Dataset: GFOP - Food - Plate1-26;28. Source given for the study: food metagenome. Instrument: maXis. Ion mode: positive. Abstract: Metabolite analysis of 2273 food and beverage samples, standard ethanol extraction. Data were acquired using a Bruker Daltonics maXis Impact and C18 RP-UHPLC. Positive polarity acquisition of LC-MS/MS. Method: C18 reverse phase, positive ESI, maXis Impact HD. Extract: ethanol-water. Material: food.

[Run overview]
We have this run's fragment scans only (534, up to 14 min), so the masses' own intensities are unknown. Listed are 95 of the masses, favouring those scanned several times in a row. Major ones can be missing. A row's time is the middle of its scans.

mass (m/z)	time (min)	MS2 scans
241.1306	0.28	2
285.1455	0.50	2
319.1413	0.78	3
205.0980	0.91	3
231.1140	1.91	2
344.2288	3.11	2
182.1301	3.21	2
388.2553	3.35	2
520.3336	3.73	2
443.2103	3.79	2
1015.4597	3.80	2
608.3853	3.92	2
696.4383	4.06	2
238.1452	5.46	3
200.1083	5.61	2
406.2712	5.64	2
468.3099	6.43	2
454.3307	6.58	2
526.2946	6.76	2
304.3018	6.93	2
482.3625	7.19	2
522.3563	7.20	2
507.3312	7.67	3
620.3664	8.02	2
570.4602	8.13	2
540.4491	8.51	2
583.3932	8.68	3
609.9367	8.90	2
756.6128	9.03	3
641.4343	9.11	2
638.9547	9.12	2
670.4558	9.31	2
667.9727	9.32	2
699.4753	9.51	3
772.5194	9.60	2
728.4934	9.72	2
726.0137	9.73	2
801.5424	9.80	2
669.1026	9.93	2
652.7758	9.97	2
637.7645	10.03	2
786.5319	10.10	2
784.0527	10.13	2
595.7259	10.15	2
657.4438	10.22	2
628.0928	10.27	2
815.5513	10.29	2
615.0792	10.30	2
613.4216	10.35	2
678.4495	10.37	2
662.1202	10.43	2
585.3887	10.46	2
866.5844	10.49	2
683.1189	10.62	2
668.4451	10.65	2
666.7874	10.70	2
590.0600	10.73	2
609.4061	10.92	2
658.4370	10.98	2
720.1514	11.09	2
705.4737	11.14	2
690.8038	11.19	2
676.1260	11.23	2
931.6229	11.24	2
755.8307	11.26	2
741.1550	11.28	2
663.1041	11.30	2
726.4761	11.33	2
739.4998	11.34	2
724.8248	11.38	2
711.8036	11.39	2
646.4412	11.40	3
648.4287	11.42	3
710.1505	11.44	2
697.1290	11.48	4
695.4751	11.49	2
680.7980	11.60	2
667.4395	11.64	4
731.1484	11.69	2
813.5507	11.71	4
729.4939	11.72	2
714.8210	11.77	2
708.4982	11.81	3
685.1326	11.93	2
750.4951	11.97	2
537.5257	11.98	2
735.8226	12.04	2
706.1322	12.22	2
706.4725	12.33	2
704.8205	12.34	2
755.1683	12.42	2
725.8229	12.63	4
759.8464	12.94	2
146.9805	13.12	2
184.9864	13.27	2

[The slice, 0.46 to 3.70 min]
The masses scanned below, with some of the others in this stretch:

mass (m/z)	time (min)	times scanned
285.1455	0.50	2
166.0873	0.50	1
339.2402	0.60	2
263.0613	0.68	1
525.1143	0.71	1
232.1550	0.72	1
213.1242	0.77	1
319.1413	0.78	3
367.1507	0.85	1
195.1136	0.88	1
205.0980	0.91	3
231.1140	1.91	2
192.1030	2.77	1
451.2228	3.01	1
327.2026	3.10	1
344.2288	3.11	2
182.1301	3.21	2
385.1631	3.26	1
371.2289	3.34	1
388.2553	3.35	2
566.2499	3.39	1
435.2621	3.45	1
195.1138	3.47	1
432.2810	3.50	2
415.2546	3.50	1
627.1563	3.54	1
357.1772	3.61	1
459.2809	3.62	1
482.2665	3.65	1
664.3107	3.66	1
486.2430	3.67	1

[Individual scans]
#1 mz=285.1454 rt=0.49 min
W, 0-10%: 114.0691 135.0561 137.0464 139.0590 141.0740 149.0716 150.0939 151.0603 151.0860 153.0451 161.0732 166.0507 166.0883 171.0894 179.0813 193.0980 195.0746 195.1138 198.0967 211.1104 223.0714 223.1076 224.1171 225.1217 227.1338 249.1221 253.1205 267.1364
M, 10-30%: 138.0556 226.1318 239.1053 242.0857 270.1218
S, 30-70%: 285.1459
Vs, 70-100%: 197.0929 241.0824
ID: C13H20N2O5, [M+H]+: Palythene or an isomer (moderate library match). CC=CNC1=C(OC)C(=NCC(=O)O)CC(O)(CO)C1 Alternative with the same formula: CCC=NC1=C(OC)C(=NCC(=O)O)CC(O)(CO)C1.
Assigned peaks:
  138.0556 C7H8NO2+
  195.1138 C10H15N2O2+ (loss of C3H6O3)
  197.0929 C9H13N2O3+ (loss of C4H8O2)
  226.1318 C11H18N2O3+•
  239.1053 C11H15N2O4+ (loss of C2H6O)
  241.0824 C10H13N2O5+ (loss of C3H8)
  267.1364 C13H19N2O4+ (loss of H2O)
  270.1218 C12H18N2O5+•
  285.1459 precursor

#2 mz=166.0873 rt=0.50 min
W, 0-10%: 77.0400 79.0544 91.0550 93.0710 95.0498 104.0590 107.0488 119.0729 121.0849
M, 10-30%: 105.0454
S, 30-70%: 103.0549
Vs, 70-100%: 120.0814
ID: Neutral formula C9H11NO2 ([M+H]+); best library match Phenylalanine, SMILES NC(Cc1ccccc1)C(=O)O.
Assigned peaks:
  79.0544 C6H7+ (loss of C3H5NO2)
  91.0550 C7H7+ benzyl/tropylium
  93.0710 C7H9+ (loss of C2H3NO2)
  95.0498 C6H7O+ (loss of C3H5NO)
  103.0549 C8H7+ (loss of CH5NO2)
  120.0814 C8H10N+ phenylalanine immonium

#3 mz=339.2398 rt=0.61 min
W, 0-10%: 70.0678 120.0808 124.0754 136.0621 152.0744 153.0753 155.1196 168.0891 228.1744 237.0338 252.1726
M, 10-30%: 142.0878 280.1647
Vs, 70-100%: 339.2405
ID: Small ions: 155.1196 C8H15N2O+, 142.0878 C7H12NO2+, 120.0808 C8H10N+. Formula: undetermined. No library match.

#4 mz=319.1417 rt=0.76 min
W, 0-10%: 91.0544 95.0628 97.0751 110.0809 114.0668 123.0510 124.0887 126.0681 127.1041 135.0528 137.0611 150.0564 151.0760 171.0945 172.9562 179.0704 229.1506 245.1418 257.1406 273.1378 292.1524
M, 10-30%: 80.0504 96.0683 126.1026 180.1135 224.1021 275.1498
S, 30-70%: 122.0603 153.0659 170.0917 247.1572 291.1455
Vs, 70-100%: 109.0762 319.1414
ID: C15H19N4O4+; most likely C15H18N4O4 as [M+H]+. No structure assigned. Class: Carboxylic acids and derivatives.
Assigned peaks:
  80.0504 C5H6N+
  91.0544 C7H7+
  109.0762 C6H9N2+
  114.0668 C4H8N3O+
  122.0603 C7H8NO+
  126.1026 C6H12N3+
  137.0611 C8H9O2+
  150.0564 C8H8NO2+
  151.0760 C9H11O2+
  180.1135 C9H14N3O+
  245.1418 C13H17N4O+ (loss of C2H2O3)
  247.1572 C13H19N4O+ (loss of C2O3)
  257.1406 C14H17N4O+ (loss of CH2O3)
  273.1378 C14H17N4O2+ (loss of CH2O2)
  291.1455 C14H19N4O3+ (loss of CO)
  319.1414 precursor
Possible structures for C15H18N4O4 [M+H]+ (probability):
  Cn1cncc1CC(NC(=O)CCn1cccc1C=O)C(=O)O (in silico), p=0.23
  not listed, p=0.77

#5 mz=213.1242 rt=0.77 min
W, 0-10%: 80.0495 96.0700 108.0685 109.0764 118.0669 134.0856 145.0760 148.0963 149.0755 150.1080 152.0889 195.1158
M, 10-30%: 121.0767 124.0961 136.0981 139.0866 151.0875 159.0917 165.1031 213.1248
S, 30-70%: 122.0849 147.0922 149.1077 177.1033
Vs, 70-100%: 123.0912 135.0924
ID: C10H17N2O3+; most likely C10H16N2O3 as [M+H]+. No structure assigned.
Assigned peaks:
  80.0495 C5H6N+
  109.0764 C6H9N2+
  118.0669 C8H8N+
  121.0767 C7H9N2+ (loss of C3H8O3)
  122.0849 C7H10N2+•
  135.0924 C8H11N2+ (loss of C2H6O3)
  139.0866 C7H11N2O+ (loss of C3H6O2)
  147.0922 C9H11N2+
  149.1077 C9H13N2+ (loss of CH2O2 + H2O)
  151.0875 C8H11N2O+ (loss of C2H6O2)
  165.1031 C9H13N2O+ (loss of CH4O2)
  177.1033 C10H13N2O+ (loss of 2 H2O)
  213.1248 precursor
Possible structures for C10H16N2O3 [M+H]+ (probability):
  4-(5,6-dimethylpyrazin-2-yl)butane-1,2,3-triol, Cc1ncc(CC(O)C(O)CO)nc1C, p=0.13
  Cc1cnc(C)c(CC(O)C(O)CO)n1 (in silico), p=0.06
  Cc1cnc(CC(O)C(O)CO)c(C)n1 (in silico), p=0.03
  not listed, p=0.78

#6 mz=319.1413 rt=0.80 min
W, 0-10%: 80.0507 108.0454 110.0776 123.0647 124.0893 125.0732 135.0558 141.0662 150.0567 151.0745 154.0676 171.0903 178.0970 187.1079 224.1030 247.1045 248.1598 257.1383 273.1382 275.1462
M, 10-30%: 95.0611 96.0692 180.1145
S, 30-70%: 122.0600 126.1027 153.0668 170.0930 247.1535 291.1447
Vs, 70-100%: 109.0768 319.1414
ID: C15H19N4O4+; most likely C15H18N4O4 as [M+H]+. No structure assigned.
Assigned peaks:
  80.0507 C5H6N+
  95.0611 C5H7N2+
  109.0768 C6H9N2+
  126.1027 C6H12N3+
  141.0662 C6H9N2O2+
  153.0668 C7H9N2O2+
  170.0930 C7H12N3O2+
  180.1145 C9H14N3O+
  187.1079 C8H15N2O3+
  319.1414 precursor
Possible structures for C15H18N4O4 [M+H]+ (probability):
  Cn1cncc1CC(NC(=O)CCn1cccc1C=O)C(=O)O (in silico), p=0.23
  not listed, p=0.77

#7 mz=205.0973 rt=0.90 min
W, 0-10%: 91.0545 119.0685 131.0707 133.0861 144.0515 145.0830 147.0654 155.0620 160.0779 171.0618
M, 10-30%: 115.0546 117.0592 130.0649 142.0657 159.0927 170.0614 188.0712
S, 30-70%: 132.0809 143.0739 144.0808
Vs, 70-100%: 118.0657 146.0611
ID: Level 2: Tryptophan | C11H12N2O2 | [M+H]+ | NC(Cc1c[nH]c2ccccc12)C(=O)O Stereochemistry is not determined.
Assigned peaks:
  91.0545 C7H7+
  115.0546 C9H7+ (loss of C2H6N2O2)
  118.0657 C8H8N+ (loss of C3H5NO2)
  132.0809 C9H10N+ (loss of C2H3NO2)
  142.0657 C10H8N+ (loss of CH5NO2)
  143.0739 C10H9N+•
  144.0808 C10H10N+ (loss of CH3NO2)
  146.0611 C9H8NO+ (loss of C2H5NO)
  159.0927 C10H11N2+ tryptophan immonium
  170.0614 C11H8NO+ (loss of H2O + NH3)
  188.0712 C11H10NO2+ (loss of NH3)

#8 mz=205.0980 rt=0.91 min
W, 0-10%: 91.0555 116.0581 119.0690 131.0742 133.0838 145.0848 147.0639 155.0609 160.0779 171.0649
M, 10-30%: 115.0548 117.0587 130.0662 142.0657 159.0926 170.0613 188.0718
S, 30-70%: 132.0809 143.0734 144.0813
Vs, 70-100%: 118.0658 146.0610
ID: Putatively Tryptophan (C11H12N2O2, [M+H]+): NC(Cc1c[nH]c2ccccc12)C(=O)O Isomers are not excluded.
Assigned peaks:
  91.0555 C7H7+
  115.0548 C9H7+ (loss of C2H6N2O2)
  117.0587 C8H7N+•
  118.0658 C8H8N+ (loss of C3H5NO2)
  130.0662 C9H8N+ indolylmethyl (quinolinium)
  132.0809 C9H10N+ (loss of C2H3NO2)
  142.0657 C10H8N+ (loss of CH5NO2)
  143.0734 C10H9N+•
  144.0813 C10H10N+ (loss of CH3NO2)
  146.0610 C9H8NO+ (loss of C2H5NO)
  159.0926 C10H11N2+ tryptophan immonium
  170.0613 C11H8NO+ (loss of H2O + NH3)
  188.0718 C11H10NO2+ (loss of NH3)

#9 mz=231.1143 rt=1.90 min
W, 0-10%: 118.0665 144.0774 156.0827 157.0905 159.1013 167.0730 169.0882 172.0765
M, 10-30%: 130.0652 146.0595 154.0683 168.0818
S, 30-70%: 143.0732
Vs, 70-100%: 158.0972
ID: [M+H]+, C13H14N2O2, c12ccccc1[nH]c1c2CC(C(=O)O)NC1C, Tetrahydroharman-3-carboxylic acid [level 2].
Assigned peaks:
  118.0665 C8H8N+
  130.0652 C9H8N+ indolylmethyl (quinolinium)
  143.0732 C10H9N+•
  156.0827 C11H10N+ (loss of C2H5NO2)
  158.0972 C11H12N+ (loss of C2H3NO2)
  168.0818 C12H10N+ (loss of CH5NO2)

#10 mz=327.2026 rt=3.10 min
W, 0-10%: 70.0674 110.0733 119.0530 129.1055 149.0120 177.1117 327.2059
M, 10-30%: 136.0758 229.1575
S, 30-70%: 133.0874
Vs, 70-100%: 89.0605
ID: heptaethylene glycol, OCCOCCOCCOCCOCCOCCOCCO; C14H30O8, [M+H]+. No standard was run.
Assigned peaks:
  89.0605 C4H9O2+
  133.0874 C6H13O3+
  327.2059 precursor
Possible structures for C14H30O8 [M+H]+ (probability):
  heptaethylene glycol, OCCOCCOCCOCCOCCOCCOCCO, p=0.91
  not listed, p=0.09

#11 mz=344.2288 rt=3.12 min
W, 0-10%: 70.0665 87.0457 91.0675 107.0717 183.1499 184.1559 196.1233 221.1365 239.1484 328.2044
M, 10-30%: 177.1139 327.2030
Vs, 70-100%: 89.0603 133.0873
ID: Comes out with scan 10, and the two masses fit one molecule, C14H30O8, as [M+H]+ there and [M+NH4]+ here. heptaethylene glycol, OCCOCCOCCOCCOCCOCCOCCO; C14H30O8, [M+NH4]+. No standard was run.
Assigned peaks:
  89.0603 C4H9O2+
  107.0717 C4H11O3+
  133.0873 C6H13O3+
  177.1139 C8H17O4+
  327.2030 C14H31O8+ (loss of NH3)
Possible structures for C14H30O8 [M+NH4]+ (probability):
  heptaethylene glycol, OCCOCCOCCOCCOCCOCCOCCO, p=0.95
  not listed, p=0.05

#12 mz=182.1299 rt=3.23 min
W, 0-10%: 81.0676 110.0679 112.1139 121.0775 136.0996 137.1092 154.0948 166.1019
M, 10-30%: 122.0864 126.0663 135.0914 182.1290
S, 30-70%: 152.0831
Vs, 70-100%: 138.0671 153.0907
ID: C9H16N3O+; most likely C9H15N3O as [M+H]+. No structure assigned.
Assigned peaks:
  121.0775 C7H9N2+ (loss of C2H7NO)
  126.0663 C5H8N3O+ (loss of C4H8)
  137.1092 C8H13N2+ (loss of CH3NO)
  138.0671 C6H8N3O+ (loss of C3H8)
  152.0831 C7H10N3O+ (loss of C2H6)
  153.0907 C7H11N3O+•
  182.1290 precursor

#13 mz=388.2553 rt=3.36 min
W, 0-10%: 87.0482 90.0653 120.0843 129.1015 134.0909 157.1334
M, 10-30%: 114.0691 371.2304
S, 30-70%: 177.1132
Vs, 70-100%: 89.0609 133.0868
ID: Likely Octaethylene glycol, OCCOCCOCCOCCOCCOCCOCCOCCO (C16H34O9, [M+NH4]+).
Assigned peaks:
  89.0609 C4H9O2+
  133.0868 C6H13O3+
  177.1132 C8H17O4+
  371.2304 C16H35O9+ (loss of NH3)
Possible structures for C16H34O9 [M+NH4]+ (probability):
  Octaethylene glycol, OCCOCCOCCOCCOCCOCCOCCOCCO, p=0.89
  not listed, p=0.11

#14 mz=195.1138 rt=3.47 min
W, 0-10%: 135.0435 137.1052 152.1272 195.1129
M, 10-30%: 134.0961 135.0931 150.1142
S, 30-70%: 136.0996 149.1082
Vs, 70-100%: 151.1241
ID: C10H15N2O2+; most likely C10H14N2O2 as [M+H]+. No structure assigned.
Assigned peaks:
  135.0931 C8H11N2+ (loss of C2H4O2)
  136.0996 C8H12N2+•
  149.1082 C9H13N2+ (loss of CH2O2)
  151.1241 C9H15N2+ (loss of CO2)
  195.1129 precursor

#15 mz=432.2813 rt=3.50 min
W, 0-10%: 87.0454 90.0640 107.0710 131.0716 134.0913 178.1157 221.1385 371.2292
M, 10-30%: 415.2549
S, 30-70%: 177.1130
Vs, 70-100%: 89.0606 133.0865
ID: Likely Nonaethylene glycol, OCCOCCOCCOCCOCCOCCOCCOCCOCCO (C18H38O10, [M+NH4]+). Class: Organooxygen compounds.
Assigned peaks:
  87.0454 C4H7O2+
  89.0606 C4H9O2+
  133.0865 C6H13O3+
  177.1130 C8H17O4+
  221.1385 C10H21O5+
  415.2549 C18H39O10+ (loss of NH3)
Possible structures for C18H38O10 [M+NH4]+ (probability):
  Nonaethylene glycol, OCCOCCOCCOCCOCCOCCOCCOCCOCCO, p=0.88
  not listed, p=0.12

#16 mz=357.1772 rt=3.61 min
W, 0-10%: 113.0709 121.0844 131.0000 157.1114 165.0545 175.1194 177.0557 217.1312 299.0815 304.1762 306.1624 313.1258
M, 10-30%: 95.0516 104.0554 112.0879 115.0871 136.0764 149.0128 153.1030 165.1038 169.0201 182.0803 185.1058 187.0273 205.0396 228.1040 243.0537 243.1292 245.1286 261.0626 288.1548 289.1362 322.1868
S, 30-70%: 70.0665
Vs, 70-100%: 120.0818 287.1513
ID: Small ions: 120.0818 C8H10N+, 115.0871 C5H11N2O+, 113.0709 C5H9N2O+, 70.0665 C4H8N+. Formula: undetermined. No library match.

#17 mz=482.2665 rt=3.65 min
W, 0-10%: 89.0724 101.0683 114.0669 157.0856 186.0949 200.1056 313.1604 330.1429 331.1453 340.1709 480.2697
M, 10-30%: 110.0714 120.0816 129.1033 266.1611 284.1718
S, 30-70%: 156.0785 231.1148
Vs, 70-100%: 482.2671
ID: Small ions: 120.0816 C8H10N+, 110.0714 C5H8N3+, 89.0724 C3H9N2O+. Formula: undetermined. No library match.

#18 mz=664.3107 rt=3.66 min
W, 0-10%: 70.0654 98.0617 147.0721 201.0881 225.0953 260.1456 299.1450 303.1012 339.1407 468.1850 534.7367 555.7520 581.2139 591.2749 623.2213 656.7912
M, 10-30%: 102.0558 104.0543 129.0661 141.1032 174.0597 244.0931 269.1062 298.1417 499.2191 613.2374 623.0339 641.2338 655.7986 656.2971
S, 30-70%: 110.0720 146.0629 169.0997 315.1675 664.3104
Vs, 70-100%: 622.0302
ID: Small ions: 129.0661 C5H9N2O2+, 102.0558 C4H8NO2+, 98.0617 C5H8NO+, 70.0654 C4H8N+. Formula: undetermined. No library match.

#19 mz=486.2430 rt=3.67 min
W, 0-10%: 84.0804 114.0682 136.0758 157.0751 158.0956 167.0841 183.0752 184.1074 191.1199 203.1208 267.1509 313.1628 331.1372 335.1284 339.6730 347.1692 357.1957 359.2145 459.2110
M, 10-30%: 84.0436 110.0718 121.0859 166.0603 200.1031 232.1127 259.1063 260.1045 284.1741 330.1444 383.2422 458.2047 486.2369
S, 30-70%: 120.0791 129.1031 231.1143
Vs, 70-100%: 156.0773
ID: Small ions: 156.0773 C6H10N3O2+, 121.0859 C5H13O3+, 110.0718 C5H8N3+, 84.0804 C5H10N+. Formula: undetermined. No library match.

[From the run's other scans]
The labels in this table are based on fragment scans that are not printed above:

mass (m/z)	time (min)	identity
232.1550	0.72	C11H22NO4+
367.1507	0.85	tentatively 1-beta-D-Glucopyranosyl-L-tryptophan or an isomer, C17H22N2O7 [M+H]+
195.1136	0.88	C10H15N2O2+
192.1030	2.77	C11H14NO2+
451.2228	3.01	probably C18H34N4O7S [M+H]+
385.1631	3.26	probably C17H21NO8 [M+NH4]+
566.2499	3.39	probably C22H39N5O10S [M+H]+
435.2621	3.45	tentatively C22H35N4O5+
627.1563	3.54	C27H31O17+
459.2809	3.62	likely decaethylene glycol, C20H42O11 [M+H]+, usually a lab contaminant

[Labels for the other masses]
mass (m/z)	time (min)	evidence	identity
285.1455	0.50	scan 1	tentatively Palythene or an isomer, C13H20N2O5 [M+H]+
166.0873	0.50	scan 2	putatively Phenylalanine, C9H11NO2 [M+H]+
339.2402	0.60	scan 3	unassigned
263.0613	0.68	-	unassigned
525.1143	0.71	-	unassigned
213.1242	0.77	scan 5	probably C10H16N2O3 [M+H]+
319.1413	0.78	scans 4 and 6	probably C15H18N4O4 [M+H]+
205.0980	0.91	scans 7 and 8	putatively Tryptophan, C11H12N2O2 [M+H]+
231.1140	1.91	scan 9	putatively Tetrahydroharman-3-carboxylic acid, C13H14N2O2 [M+H]+
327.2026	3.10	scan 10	heptaethylene glycol, C14H30O8 [M+H]+, usually a lab contaminant
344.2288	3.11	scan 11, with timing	probably [M+NH4]+ of the molecule that gives 327.2026 (heptaethylene glycol), usually a lab contaminant
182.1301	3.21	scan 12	probably C9H15N3O [M+H]+
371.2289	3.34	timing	probably [M+H]+ of the molecule that gives 388.2553 (likely Octaethylene glycol), usually a lab contaminant
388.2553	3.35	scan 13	likely Octaethylene glycol, C16H34O9 [M+NH4]+, usually a lab contaminant
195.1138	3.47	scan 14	probably C10H14N2O2 [M+H]+
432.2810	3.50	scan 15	likely Nonaethylene glycol, C18H38O10 [M+NH4]+, usually a lab contaminant
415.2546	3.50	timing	probably [M+H]+ of the molecule that gives 432.2810 (likely Nonaethylene glycol), usually a lab contaminant
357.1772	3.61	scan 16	unassigned
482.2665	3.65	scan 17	unassigned
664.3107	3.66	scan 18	unassigned
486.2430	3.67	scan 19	unassigned

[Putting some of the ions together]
- At 3.10 min, 2 masses probably come from one molecule, heptaethylene glycol (C14H30O8), usually a lab contaminant: 327.2026 [M+H]+ and 344.2288 [M+NH4]+.
- At 3.35 min, 2 masses probably come from one molecule, likely Octaethylene glycol (C16H34O9), usually a lab contaminant: 388.2553 [M+NH4]+ and 371.2289 [M+H]+.
- At 3.50 min, 2 masses probably come from one molecule, likely Nonaethylene glycol (C18H38O10), usually a lab contaminant: 432.2810 [M+NH4]+ and 415.2546 [M+H]+.